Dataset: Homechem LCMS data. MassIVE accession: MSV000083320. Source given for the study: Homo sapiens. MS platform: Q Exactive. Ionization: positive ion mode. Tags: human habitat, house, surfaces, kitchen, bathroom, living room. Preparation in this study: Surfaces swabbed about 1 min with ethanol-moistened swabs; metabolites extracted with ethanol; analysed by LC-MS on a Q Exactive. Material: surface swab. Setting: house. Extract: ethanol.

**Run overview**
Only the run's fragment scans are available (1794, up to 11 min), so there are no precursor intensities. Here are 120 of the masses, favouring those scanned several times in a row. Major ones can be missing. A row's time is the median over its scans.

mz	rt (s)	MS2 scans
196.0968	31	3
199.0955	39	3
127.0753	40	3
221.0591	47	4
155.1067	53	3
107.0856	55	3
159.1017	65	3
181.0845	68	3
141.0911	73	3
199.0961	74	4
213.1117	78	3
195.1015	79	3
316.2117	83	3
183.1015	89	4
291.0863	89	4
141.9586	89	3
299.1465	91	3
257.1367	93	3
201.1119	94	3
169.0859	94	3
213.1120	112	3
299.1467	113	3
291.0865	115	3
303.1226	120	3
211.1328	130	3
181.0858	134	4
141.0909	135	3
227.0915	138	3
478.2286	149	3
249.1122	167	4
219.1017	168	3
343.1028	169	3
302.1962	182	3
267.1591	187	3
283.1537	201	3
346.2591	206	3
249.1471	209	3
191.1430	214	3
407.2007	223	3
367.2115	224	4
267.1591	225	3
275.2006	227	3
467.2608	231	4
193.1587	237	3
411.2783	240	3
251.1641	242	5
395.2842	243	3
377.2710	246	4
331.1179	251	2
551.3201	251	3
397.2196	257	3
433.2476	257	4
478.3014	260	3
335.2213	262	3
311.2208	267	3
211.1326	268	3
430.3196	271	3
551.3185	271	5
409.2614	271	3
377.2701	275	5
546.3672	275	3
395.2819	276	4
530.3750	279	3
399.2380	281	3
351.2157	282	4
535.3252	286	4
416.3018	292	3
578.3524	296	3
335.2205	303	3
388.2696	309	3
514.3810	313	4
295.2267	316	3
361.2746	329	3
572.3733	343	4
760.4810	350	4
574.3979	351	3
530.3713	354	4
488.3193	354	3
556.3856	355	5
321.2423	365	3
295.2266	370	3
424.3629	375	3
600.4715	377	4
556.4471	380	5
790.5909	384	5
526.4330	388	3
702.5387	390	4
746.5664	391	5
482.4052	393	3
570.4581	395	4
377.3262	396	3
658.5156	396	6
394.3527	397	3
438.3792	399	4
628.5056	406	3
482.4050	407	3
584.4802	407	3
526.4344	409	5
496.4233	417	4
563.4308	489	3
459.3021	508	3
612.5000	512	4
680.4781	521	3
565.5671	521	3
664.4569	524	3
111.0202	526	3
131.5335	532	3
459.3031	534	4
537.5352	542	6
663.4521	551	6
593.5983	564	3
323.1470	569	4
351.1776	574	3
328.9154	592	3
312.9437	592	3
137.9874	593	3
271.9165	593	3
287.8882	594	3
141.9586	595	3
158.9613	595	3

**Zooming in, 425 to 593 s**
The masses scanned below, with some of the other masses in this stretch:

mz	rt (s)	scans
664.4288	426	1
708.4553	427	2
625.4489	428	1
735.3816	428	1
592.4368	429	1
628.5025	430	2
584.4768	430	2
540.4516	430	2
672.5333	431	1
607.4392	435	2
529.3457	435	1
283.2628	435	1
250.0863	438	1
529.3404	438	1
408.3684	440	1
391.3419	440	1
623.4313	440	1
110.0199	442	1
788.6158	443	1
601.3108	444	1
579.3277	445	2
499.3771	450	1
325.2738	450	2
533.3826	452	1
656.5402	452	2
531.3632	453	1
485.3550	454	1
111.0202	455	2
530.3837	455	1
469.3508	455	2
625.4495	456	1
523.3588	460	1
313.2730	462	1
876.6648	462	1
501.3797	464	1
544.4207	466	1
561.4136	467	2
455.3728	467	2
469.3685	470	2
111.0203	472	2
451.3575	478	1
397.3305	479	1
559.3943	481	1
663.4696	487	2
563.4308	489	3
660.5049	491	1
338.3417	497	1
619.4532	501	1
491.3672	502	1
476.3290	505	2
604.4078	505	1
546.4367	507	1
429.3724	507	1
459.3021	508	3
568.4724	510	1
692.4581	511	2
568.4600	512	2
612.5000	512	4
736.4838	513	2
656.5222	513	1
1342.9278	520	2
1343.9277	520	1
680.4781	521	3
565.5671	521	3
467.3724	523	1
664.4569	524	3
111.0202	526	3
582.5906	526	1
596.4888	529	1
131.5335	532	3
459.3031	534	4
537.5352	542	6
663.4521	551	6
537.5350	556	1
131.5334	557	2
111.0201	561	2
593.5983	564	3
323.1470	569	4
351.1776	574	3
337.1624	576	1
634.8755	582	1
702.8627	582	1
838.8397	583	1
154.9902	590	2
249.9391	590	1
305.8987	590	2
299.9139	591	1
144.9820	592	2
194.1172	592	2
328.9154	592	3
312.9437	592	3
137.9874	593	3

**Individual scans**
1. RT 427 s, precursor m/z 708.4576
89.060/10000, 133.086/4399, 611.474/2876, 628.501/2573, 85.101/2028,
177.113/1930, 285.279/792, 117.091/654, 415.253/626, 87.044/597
[M+NH4]+ of C32H66O13S; a weak lead is CCCCCCCCCCCCCCOCCOCCOCCOCCOCCOCCOCCOCCOCCOS(=O)(=O)O or something close to it. Estimated probability 0.58. Class: Organic sulfuric acids and derivatives.
Peaks:
- 85.101 C6H13+
- 87.044 C4H7O2+
- 89.060 C4H9O2+
- 117.091 C6H13O2+
- 133.086 C6H13O3+
- 177.113 C8H17O4+
- 285.279 C18H37O2+
- 415.253 C18H39O10+
- 611.474 C32H67O10+ (loss of H3NO3S)

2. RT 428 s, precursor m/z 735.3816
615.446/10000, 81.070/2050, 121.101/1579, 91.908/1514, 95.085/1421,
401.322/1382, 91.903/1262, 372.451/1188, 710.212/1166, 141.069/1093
Fragments with one fitting formula: 95.085 C7H11+, 81.070 C6H9+. No formula scored well. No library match.

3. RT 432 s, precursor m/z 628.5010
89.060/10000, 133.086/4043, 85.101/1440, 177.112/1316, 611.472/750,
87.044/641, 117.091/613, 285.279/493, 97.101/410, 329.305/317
[M+NH4]+ of C32H66O10; a weak lead is CCCCCCCCCCCCCCOCCOCCOCCOCCOCCOCCOCCOCCOCCO or something close to it. Estimated probability 0.52.
Peaks:
- 85.101 C6H13+
- 87.044 C4H7O2+
- 89.060 C4H9O2+
- 97.101 C7H13+
- 117.091 C6H13O2+
- 133.086 C6H13O3+
- 177.112 C8H17O4+
- 285.279 C18H37O2+
- 611.472 C32H67O10+ (loss of NH3)

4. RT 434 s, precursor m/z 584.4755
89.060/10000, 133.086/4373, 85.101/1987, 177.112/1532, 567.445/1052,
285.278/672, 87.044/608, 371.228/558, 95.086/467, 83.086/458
Ion formula probably C30H66NO9+. This scan alone may not settle the call. Estimated probability 0.57.
Peaks:
- 83.086 C6H11+
- 85.101 C6H13+
- 87.044 C4H7O2+
- 89.060 C4H9O2+
- 95.086 C7H11+
- 133.086 C6H13O3+
- 177.112 C8H17O4+
- 285.278 C18H37O2+
- 371.228 C16H35O9+
- 567.445 C30H63O9+ (loss of NH3)

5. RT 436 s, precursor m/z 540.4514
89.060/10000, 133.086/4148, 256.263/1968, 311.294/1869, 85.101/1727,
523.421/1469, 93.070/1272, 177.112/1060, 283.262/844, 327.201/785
Fragments with one fitting formula: 133.086 C6H13O3+, 93.070 C7H9+, 89.060 C4H9O2+, 85.101 C6H13+. Often a marker: 133.086 (polyethylene glycol unit), 89.060 (polyethylene glycol unit); isomers are possible. No formula scored well. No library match.

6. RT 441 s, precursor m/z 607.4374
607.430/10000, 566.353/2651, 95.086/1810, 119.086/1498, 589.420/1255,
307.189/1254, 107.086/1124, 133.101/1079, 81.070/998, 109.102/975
Fragments with one fitting formula: 133.101 C10H13+, 119.086 C9H11+, 109.102 C8H13+, 107.086 C8H11+, 95.086 C7H11+, 81.070 C6H9+. No formula scored well. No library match.

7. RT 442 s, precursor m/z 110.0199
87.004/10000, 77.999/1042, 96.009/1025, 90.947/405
Reads as inorganic or metal-containing ion. Estimated probability 0.92.

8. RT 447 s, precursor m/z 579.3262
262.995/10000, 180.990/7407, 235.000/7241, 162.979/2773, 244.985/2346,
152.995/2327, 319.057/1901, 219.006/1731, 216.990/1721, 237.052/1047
Ion formula probably C28H52O10P+. This scan alone may not settle the call. Estimated probability 0.63.
Peaks:
- 152.995 C3H6O5P+
- 162.979 C4H4O5P+
- 180.990 C4H6O6P+
- 216.990 C7H6O6P+
- 219.006 C7H8O6P+
- 235.000 C7H8O7P+
- 237.052 C8H14O6P+
- 244.985 C8H6O7P+
- 262.995 C8H8O8P+
Candidates for C28H51O10P [M+H]+, with the chance of each:
- CCCCOC(=O)CC(C(=O)OCCCC)P(=O)(OCCCC)C(CC(=O)OCCCC)C(=O)OCCCC (in silico), p=10%
- other, p=90%

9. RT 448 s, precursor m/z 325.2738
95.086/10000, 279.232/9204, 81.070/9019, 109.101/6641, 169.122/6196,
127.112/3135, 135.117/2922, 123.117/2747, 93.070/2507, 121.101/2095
C20H37O3+; most likely C20H36O3 as [M+H]+. No structure assigned. Estimated probability 0.88.
Peaks:
- 81.070 C6H9+
- 93.070 C7H9+
- 95.086 C7H11+
- 109.101 C8H13+
- 123.117 C9H15+
- 127.112 C8H15O+
- 135.117 C10H15+
- 169.122 C10H17O2+
- 279.232 C18H31O2+ (loss of C2H6O)

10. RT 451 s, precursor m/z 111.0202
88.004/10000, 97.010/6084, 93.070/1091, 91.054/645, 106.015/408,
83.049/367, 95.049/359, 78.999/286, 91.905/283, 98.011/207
No formula scored well. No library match.

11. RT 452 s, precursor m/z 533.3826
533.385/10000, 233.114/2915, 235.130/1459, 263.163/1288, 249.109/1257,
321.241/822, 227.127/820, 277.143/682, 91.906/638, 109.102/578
Ion formula probably C24H57N2O8S+. This ion alone may not settle the call.

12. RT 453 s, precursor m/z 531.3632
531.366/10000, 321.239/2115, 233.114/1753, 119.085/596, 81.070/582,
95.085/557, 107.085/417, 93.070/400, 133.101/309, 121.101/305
Fragments with one fitting formula: 133.101 C10H13+, 119.085 C9H11+, 107.085 C8H11+, 95.085 C7H11+, 93.070 C7H9+, 81.070 C6H9+. No formula scored well. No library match.

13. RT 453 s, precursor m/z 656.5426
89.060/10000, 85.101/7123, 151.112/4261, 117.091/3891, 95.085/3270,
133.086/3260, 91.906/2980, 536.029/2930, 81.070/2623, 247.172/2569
Fragments with one fitting formula: 151.112 C10H15O+, 133.086 C6H13O3+, 95.085 C7H11+, 89.060 C4H9O2+, 85.101 C6H13+, 81.070 C6H9+. Often a marker: 133.086 (polyethylene glycol unit), 89.060 (polyethylene glycol unit); isomers are possible. No formula scored well. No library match.

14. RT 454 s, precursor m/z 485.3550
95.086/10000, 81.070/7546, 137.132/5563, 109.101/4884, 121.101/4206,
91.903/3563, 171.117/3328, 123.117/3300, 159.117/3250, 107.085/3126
Fragments with one fitting formula: 171.117 C13H15+, 159.117 C12H15+, 137.132 C10H17+, 123.117 C9H15+, 109.101 C8H13+, 107.085 C8H11+, 95.086 C7H11+, 81.070 C6H9+. No formula scored well. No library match.

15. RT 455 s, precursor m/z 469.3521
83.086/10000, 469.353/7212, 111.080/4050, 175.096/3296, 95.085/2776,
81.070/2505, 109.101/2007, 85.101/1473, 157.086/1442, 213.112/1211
Ion formula probably C27H49O6+. Estimated probability 0.88.
Peaks:
- 81.070 C6H9+
- 83.086 C6H11+
- 85.101 C6H13+
- 95.085 C7H11+
- 109.101 C8H13+
- 111.080 C7H11O+
- 157.086 C8H13O3+
- 175.096 C8H15O4+
- 213.112 C11H17O4+
- 469.353 C27H49O6+ (precursor)

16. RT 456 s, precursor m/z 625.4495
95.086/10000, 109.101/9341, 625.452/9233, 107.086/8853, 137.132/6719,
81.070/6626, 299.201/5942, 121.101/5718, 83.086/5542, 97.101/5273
Fragments with one fitting formula: 137.132 C10H17+, 109.101 C8H13+, 107.086 C8H11+, 97.101 C7H13+, 95.086 C7H11+, 83.086 C6H11+, 81.070 C6H9+. Formula candidates: C32H65O11+ 0.31; C36H65O6S+ 0.21. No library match.

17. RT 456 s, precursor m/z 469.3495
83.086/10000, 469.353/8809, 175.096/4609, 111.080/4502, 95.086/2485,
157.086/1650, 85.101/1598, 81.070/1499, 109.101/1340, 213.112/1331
Ion formula probably C27H49O6+. Estimated probability 0.88.
Peaks:
- 81.070 C6H9+
- 83.086 C6H11+
- 85.101 C6H13+
- 95.086 C7H11+
- 109.101 C8H13+
- 111.080 C7H11O+
- 157.086 C8H13O3+
- 175.096 C8H15O4+
- 213.112 C11H17O4+
- 469.353 C27H49O6+ (precursor)

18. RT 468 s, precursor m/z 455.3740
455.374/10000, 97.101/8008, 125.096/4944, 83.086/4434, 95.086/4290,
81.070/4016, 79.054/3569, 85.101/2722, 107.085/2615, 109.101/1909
Ion formula probably C27H51O5+. This ion alone may not settle the call. Estimated probability 0.72.
Peaks:
- 79.054 C6H7+
- 81.070 C6H9+
- 83.086 C6H11+
- 85.101 C6H13+
- 95.086 C7H11+
- 97.101 C7H13+
- 107.085 C8H11+
- 109.101 C8H13+
- 455.374 C27H51O5+ (precursor)

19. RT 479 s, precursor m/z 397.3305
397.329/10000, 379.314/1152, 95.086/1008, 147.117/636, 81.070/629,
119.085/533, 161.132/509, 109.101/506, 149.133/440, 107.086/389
Ion formula probably C24H45O4+. Estimated probability 0.88.
Peaks:
- 81.070 C6H9+
- 95.086 C7H11+
- 107.086 C8H11+
- 109.101 C8H13+
- 119.085 C9H11+
- 147.117 C11H15+
- 149.133 C11H17+
- 161.132 C12H17+
- 397.329 C24H45O4+ (precursor)
Candidates for C24H44O4 [M+H]+, with the chance of each:
- 2,2-bis(hydroxymethyl)butyl (9E,12E)-octadeca-9,12-dienoate, CCCCCC=CCC=CCCCCCCCC(=O)OCC(CC)(CO)CO, p=16%
- 2,6-dihydroxyhexyl (9Z,12Z)-octadeca-9,12-dienoate, CCCCCC=CCC=CCCCCCCCC(=O)OCC(O)CCCCO, p=11%
- 12-hexanoyloxyoctadec-9-enoic acid, CCCCCCC(CC=CCCCCCCCC(=O)O)OC(=O)CCCCC, p=9%
- butyl (Z,12R)-12-acetyloxyoctadec-9-enoate, CCCCCCC(CC=CCCCCCCCC(=O)OCCCC)OC(C)=O, p=6%
- other, p=58%

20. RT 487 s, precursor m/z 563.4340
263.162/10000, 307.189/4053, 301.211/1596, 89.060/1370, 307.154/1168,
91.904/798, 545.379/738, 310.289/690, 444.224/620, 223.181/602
Fragments with one fitting formula: 89.060 C4H9O2+. No formula scored well. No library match.

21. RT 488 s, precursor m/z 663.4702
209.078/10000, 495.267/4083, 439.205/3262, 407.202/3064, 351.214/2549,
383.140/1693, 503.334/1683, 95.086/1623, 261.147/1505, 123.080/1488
Fragments with one fitting formula: 95.086 C7H11+. No formula scored well. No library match.

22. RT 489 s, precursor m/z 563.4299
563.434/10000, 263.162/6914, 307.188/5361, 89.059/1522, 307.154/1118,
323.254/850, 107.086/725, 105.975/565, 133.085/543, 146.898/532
Fragments with one fitting formula: 107.086 C8H11+, 89.059 C4H9O2+. Often a marker: 89.059 (polyethylene glycol unit); isomers are possible. No formula scored well. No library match.

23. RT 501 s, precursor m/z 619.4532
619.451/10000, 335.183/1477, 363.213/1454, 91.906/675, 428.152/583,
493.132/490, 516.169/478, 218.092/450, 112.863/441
[M+H]+ of C33H58N6O5; a weak lead is Valomaciclovir stearate, CCCCCCCCCCCCCCCCCC(=O)OCC(CCOC(=O)C(N)C(C)C)Cn1cnc2c(=O)[nH]c(N)nc21 or something close to it. Estimated probability 0.65.
Peaks:
- 218.092 C11H12N3O2+
- 335.183 C15H23N6O3+
- 363.213 C17H27N6O3+
- 619.451 C33H59N6O5+ (precursor)

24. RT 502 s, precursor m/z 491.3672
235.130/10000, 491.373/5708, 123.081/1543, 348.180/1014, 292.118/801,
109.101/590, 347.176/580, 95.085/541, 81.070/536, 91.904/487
Fragments with one fitting formula: 109.101 C8H13+, 95.085 C7H11+, 81.070 C6H9+. No formula scored well. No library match.

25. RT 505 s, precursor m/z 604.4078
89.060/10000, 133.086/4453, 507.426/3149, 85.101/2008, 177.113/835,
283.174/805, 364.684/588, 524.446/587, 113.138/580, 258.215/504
[M+NH4]+ of C28H58O10S; a weak lead is CCCCCCCCCCCCCCCCOCCOCCOCCOCCOCCOCCOS(=O)(=O)O or something close to it. Estimated probability 0.69. Class: Organic sulfuric acids and derivatives.
Peaks:
- 85.101 C6H13+
- 89.060 C4H9O2+
- 133.086 C6H13O3+
- 177.113 C8H17O4+
- 283.174 C12H27O7+
- 507.426 C28H59O7+ (loss of H3NO3S)

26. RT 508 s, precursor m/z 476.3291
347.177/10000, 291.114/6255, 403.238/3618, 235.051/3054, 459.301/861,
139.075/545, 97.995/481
Tentatively bis(2,4-ditert-butylphenyl) hydrogen phosphite, CC(C)(C)c1ccc(OP(O)Oc2ccc(C(C)(C)C)cc2C(C)(C)C)c(C(C)(C)C)c1 (C28H43O3P, [M+NH4]+). Estimated probability 0.57.
Peaks:
- 235.051 C12H12O3P+
- 291.114 C16H20O3P+
- 347.177 C20H28O3P+
- 403.238 C24H36O3P+ (loss of C4H11N)
- 459.301 C28H44O3P+ (loss of NH3)
Candidates for C28H43O3P [M+NH4]+, with the chance of each:
- bis(2,4-ditert-butylphenyl) hydrogen phosphite, CC(C)(C)c1ccc(OP(O)Oc2ccc(C(C)(C)C)cc2C(C)(C)C)c(C(C)(C)C)c1, p=57%
- other, p=43%

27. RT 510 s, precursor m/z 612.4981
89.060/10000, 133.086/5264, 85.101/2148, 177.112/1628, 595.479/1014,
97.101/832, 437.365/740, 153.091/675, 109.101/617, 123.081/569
Fragments with one fitting formula: 153.091 C9H13O2+, 133.086 C6H13O3+, 109.101 C8H13+, 97.101 C7H13+, 89.060 C4H9O2+, 85.101 C6H13+. Often a marker: 133.086 (polyethylene glycol unit), 89.060 (polyethylene glycol unit); isomers are possible. No formula scored well. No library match.

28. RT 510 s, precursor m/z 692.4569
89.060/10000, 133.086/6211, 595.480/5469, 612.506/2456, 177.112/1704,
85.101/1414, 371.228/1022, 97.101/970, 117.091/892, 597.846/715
Fragments with one fitting formula: 133.086 C6H13O3+, 97.101 C7H13+, 89.060 C4H9O2+, 85.101 C6H13+. Often a marker: 133.086 (polyethylene glycol unit), 89.060 (polyethylene glycol unit); isomers are possible. No formula scored well. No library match.

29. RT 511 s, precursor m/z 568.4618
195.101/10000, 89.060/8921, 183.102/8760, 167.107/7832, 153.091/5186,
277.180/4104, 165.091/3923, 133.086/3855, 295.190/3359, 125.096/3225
Fragments with one fitting formula: 133.086 C6H13O3+, 89.060 C4H9O2+. Often a marker: 133.086 (polyethylene glycol unit), 89.060 (polyethylene glycol unit); isomers are possible. No formula scored well. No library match.

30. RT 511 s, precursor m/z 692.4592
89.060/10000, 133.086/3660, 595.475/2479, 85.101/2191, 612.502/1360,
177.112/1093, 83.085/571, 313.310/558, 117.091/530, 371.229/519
Precursor loses SO3 to 612.502. Fragments with one fitting formula: 133.086 C6H13O3+, 89.060 C4H9O2+, 85.101 C6H13+, 83.085 C6H11+. Often a marker: 133.086 (polyethylene glycol unit), 89.060 (polyethylene glycol unit); isomers are possible. No formula scored well. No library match.

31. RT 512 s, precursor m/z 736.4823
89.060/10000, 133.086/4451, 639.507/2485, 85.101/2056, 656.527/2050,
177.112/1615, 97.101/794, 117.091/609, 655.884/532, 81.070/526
Precursor loses SO3 to 656.527. Fragments with one fitting formula: 133.086 C6H13O3+, 117.091 C6H13O2+, 97.101 C7H13+, 89.060 C4H9O2+, 85.101 C6H13+, 81.070 C6H9+. Often a marker: 133.086 (polyethylene glycol unit), 89.060 (polyethylene glycol unit); isomers are possible. No formula scored well. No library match.

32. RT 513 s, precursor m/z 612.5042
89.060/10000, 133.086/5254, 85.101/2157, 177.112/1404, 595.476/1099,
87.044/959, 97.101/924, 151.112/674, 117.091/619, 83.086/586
[M+NH4]+ of C32H66O9; a weak lead is CCCCCCCCCCCCCCCCOCCOCCOCCOCCOCCOCCOCCOCCO or something close to it. Estimated probability 0.52. Class: Organooxygen compounds.
Peaks:
- 83.086 C6H11+
- 85.101 C6H13+
- 87.044 C4H7O2+
- 97.101 C7H13+
- 117.091 C6H13O2+
- 151.112 C10H15O+
- 595.476 C32H67O9+ (loss of NH3)

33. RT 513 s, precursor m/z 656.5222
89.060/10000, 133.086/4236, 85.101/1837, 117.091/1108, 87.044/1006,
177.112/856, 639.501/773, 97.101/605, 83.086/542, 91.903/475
Fragments with one fitting formula: 133.086 C6H13O3+, 117.091 C6H13O2+, 97.101 C7H13+, 89.060 C4H9O2+, 87.044 C4H7O2+, 85.101 C6H13+, 83.086 C6H11+. Often a marker: 133.086 (polyethylene glycol unit), 89.060 (polyethylene glycol unit); isomers are possible. No formula scored well. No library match.

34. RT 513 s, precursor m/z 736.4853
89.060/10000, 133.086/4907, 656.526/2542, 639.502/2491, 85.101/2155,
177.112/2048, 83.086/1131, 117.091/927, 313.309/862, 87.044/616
[M+NH4]+ of C34H70O13S; a weak lead is CCCCCCCCCCCCCCCCOCCOCCOCCOCCOCCOCCOCCOCCOCCOS(=O)(=O)O or something close to it. Estimated probability 0.53.
Peaks:
- 83.086 C6H11+
- 85.101 C6H13+
- 87.044 C4H7O2+
- 89.060 C4H9O2+
- 117.091 C6H13O2+
- 133.086 C6H13O3+
- 177.112 C8H17O4+
- 313.309 C20H41O2+
- 639.502 C34H71O10+ (loss of H3NO3S)

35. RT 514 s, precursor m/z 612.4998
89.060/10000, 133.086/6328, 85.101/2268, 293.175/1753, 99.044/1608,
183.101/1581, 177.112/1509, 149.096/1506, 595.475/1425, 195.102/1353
Precursor loses NH3 to 595.475. Fragments with one fitting formula: 133.086 C6H13O3+, 99.044 C5H7O2+, 89.060 C4H9O2+, 85.101 C6H13+. Often a marker: 133.086 (polyethylene glycol unit), 89.060 (polyethylene glycol unit); isomers are possible. No formula scored well. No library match.

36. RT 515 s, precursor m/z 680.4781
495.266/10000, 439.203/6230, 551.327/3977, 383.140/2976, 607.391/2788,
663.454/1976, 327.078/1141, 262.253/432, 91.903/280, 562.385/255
Likely Tris(2,4-di-tert-butylphenyl)phosphate, CC(C)(C)c1ccc(OP(=O)(Oc2ccc(C(C)(C)C)cc2C(C)(C)C)Oc2ccc(C(C)(C)C)cc2C(C)(C)C)c(C(C)(C)C)c1 (C42H63O4P, [M+NH4]+). Estimated probability 0.84.
Peaks:
- 262.253 C18H32N+
- 327.078 C18H16O4P+
- 383.140 C22H24O4P+
- 439.203 C26H32O4P+
- 495.266 C30H40O4P+
- 551.327 C34H48O4P+
- 607.391 C38H56O4P+ (loss of C4H11N)
- 663.454 C42H64O4P+ (loss of NH3)
Candidates for C42H63O4P [M+NH4]+, with the chance of each:
- Tris(2,4-di-tert-butylphenyl)phosphate, CC(C)(C)c1ccc(OP(=O)(Oc2ccc(C(C)(C)C)cc2C(C)(C)C)Oc2ccc(C(C)(C)C)cc2C(C)(C)C)c(C(C)(C)C)c1, p=84%
- other, p=16%

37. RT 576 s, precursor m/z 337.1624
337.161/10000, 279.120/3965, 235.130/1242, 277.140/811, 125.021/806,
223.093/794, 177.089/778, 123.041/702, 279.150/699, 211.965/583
Ion formula probably C16H26NaO6+. Estimated probability 0.51.
Peaks:
- 123.041 C5H8NaO2+
- 125.021 C4H6NaO3+
- 177.089 C9H14NaO2+
- 223.093 C10H16NaO4+
- 235.130 C12H20NaO3+
- 279.120 C13H20NaO5+ (loss of C3H6O)
- 337.161 C16H26NaO6+ (precursor)

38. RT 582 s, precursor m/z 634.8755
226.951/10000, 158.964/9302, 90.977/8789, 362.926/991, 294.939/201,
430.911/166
Reads as salt cluster ion. Estimated probability 0.80.

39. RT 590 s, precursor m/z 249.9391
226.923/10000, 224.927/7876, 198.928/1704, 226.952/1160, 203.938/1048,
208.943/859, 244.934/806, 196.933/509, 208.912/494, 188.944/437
Reads as inorganic or metal-containing ion. Estimated probability 0.80.

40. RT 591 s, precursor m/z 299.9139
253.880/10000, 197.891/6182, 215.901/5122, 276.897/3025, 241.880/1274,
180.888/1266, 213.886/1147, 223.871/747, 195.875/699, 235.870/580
Reads as inorganic or metal-containing ion. Estimated probability 0.80.

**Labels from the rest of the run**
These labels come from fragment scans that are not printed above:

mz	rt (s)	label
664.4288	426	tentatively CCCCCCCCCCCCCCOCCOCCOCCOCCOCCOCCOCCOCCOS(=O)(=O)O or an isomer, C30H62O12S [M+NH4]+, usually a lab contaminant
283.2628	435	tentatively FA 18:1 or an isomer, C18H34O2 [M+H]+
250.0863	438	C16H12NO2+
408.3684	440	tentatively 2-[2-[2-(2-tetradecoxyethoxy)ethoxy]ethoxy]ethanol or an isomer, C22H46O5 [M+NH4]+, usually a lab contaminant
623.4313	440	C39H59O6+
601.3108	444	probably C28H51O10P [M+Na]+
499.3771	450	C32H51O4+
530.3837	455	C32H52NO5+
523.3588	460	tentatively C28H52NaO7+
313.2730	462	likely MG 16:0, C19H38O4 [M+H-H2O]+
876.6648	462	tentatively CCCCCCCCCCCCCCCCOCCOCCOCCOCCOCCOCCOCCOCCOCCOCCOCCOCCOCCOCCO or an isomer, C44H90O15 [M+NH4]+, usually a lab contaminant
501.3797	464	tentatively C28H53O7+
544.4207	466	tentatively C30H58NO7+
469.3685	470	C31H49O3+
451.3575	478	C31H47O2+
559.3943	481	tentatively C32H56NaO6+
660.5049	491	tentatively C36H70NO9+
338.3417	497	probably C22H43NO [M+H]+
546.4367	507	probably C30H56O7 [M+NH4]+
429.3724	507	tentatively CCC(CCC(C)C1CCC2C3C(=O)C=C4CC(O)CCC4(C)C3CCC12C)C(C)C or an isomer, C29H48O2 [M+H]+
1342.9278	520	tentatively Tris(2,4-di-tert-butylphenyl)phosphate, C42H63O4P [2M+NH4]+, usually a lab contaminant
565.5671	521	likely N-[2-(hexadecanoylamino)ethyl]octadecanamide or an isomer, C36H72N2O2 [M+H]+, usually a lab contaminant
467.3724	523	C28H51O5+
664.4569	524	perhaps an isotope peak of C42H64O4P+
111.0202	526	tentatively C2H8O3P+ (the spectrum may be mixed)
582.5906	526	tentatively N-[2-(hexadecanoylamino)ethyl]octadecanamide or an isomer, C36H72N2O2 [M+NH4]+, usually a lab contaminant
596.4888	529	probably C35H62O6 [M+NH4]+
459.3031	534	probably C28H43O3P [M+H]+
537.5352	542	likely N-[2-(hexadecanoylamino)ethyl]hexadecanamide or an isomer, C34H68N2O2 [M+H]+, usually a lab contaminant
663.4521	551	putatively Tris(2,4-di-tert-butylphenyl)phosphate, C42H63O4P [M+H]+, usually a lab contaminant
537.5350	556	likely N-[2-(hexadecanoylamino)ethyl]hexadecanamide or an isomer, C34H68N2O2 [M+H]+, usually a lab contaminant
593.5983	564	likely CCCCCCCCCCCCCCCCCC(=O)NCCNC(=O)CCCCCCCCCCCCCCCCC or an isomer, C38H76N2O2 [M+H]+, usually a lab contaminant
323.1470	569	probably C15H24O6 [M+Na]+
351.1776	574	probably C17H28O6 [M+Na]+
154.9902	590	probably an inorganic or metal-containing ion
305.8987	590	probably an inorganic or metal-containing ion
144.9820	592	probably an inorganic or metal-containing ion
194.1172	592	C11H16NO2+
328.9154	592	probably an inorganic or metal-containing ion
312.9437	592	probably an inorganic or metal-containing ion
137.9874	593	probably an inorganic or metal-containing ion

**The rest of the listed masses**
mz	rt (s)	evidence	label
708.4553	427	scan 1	tentatively CCCCCCCCCCCCCCOCCOCCOCCOCCOCCOCCOCCOCCOCCOS(=O)(=O)O or an isomer, C32H66O13S [M+NH4]+, usually a lab contaminant
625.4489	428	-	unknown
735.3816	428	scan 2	unknown
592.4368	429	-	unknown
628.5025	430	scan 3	tentatively CCCCCCCCCCCCCCOCCOCCOCCOCCOCCOCCOCCOCCOCCO or an isomer, C32H66O10 [M+NH4]+, usually a lab contaminant
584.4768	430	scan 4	tentatively C30H66NO9+
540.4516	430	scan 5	unknown
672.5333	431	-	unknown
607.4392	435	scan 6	unknown
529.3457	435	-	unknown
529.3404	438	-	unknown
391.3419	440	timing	probably [M+H]+ of the molecule that gives 408.3684 (C22H46O5), usually a lab contaminant
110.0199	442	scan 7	probably an inorganic or metal-containing ion
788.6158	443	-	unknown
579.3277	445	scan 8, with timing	probably [M+H]+ of the molecule that gives 601.3108 (C28H51O10P)
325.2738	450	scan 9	probably C20H36O3 [M+H]+
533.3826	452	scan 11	tentatively C24H57N2O8S+
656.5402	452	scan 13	unknown
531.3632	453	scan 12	unknown
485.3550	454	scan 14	unknown
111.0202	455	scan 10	unknown
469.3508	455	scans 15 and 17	tentatively C27H49O6+
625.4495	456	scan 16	unknown
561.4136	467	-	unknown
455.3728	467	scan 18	tentatively C27H51O5+
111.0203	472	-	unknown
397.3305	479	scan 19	tentatively C24H45O4+
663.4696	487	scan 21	unknown
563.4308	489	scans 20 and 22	unknown
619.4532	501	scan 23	tentatively Valomaciclovir stearate or an isomer, C33H58N6O5 [M+H]+
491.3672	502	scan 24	unknown
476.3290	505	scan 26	tentatively bis(2,4-ditert-butylphenyl) hydrogen phosphite, C28H43O3P [M+NH4]+, usually a lab contaminant
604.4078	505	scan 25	tentatively CCCCCCCCCCCCCCCCOCCOCCOCCOCCOCCOCCOS(=O)(=O)O or an isomer, C28H58O10S [M+NH4]+, usually a lab contaminant
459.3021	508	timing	probably [M+H]+ of the molecule that gives 476.3290 (C28H43O3P), usually a lab contaminant
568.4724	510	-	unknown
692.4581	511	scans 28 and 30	unknown
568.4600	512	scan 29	unknown
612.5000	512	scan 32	tentatively CCCCCCCCCCCCCCCCOCCOCCOCCOCCOCCOCCOCCOCCO or an isomer, C32H66O9 [M+NH4]+, usually a lab contaminant
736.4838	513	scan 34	tentatively CCCCCCCCCCCCCCCCOCCOCCOCCOCCOCCOCCOCCOCCOCCOS(=O)(=O)O or an isomer, C34H70O13S [M+NH4]+, usually a lab contaminant
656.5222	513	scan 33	unknown
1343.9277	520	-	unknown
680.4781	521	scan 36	likely Tris(2,4-di-tert-butylphenyl)phosphate, C42H63O4P [M+NH4]+, usually a lab contaminant
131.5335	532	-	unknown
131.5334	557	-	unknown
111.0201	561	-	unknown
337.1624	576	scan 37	tentatively C16H26NaO6+
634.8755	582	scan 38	probably a salt cluster ion
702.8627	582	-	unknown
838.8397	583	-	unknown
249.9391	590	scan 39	probably an inorganic or metal-containing ion
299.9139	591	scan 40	probably an inorganic or metal-containing ion

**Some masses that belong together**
- At 440 s, 2 masses probably come from one molecule, tentatively 2-[2-[2-(2-tetradecoxyethoxy)ethoxy]ethoxy]ethanol or an isomer (C22H46O5), usually a lab contaminant: 408.3684 [M+NH4]+ and 391.3419 [M+H]+.
- At 444 s, 2 masses probably come from one molecule, C28H51O10P: 601.3108 [M+Na]+ and 579.3277 [M+H]+.
- At 505 s, 2 masses probably come from one molecule, tentatively bis(2,4-ditert-butylphenyl) hydrogen phosphite (C28H43O3P), usually a lab contaminant: 476.3290 [M+NH4]+ and 459.3021 [M+H]+.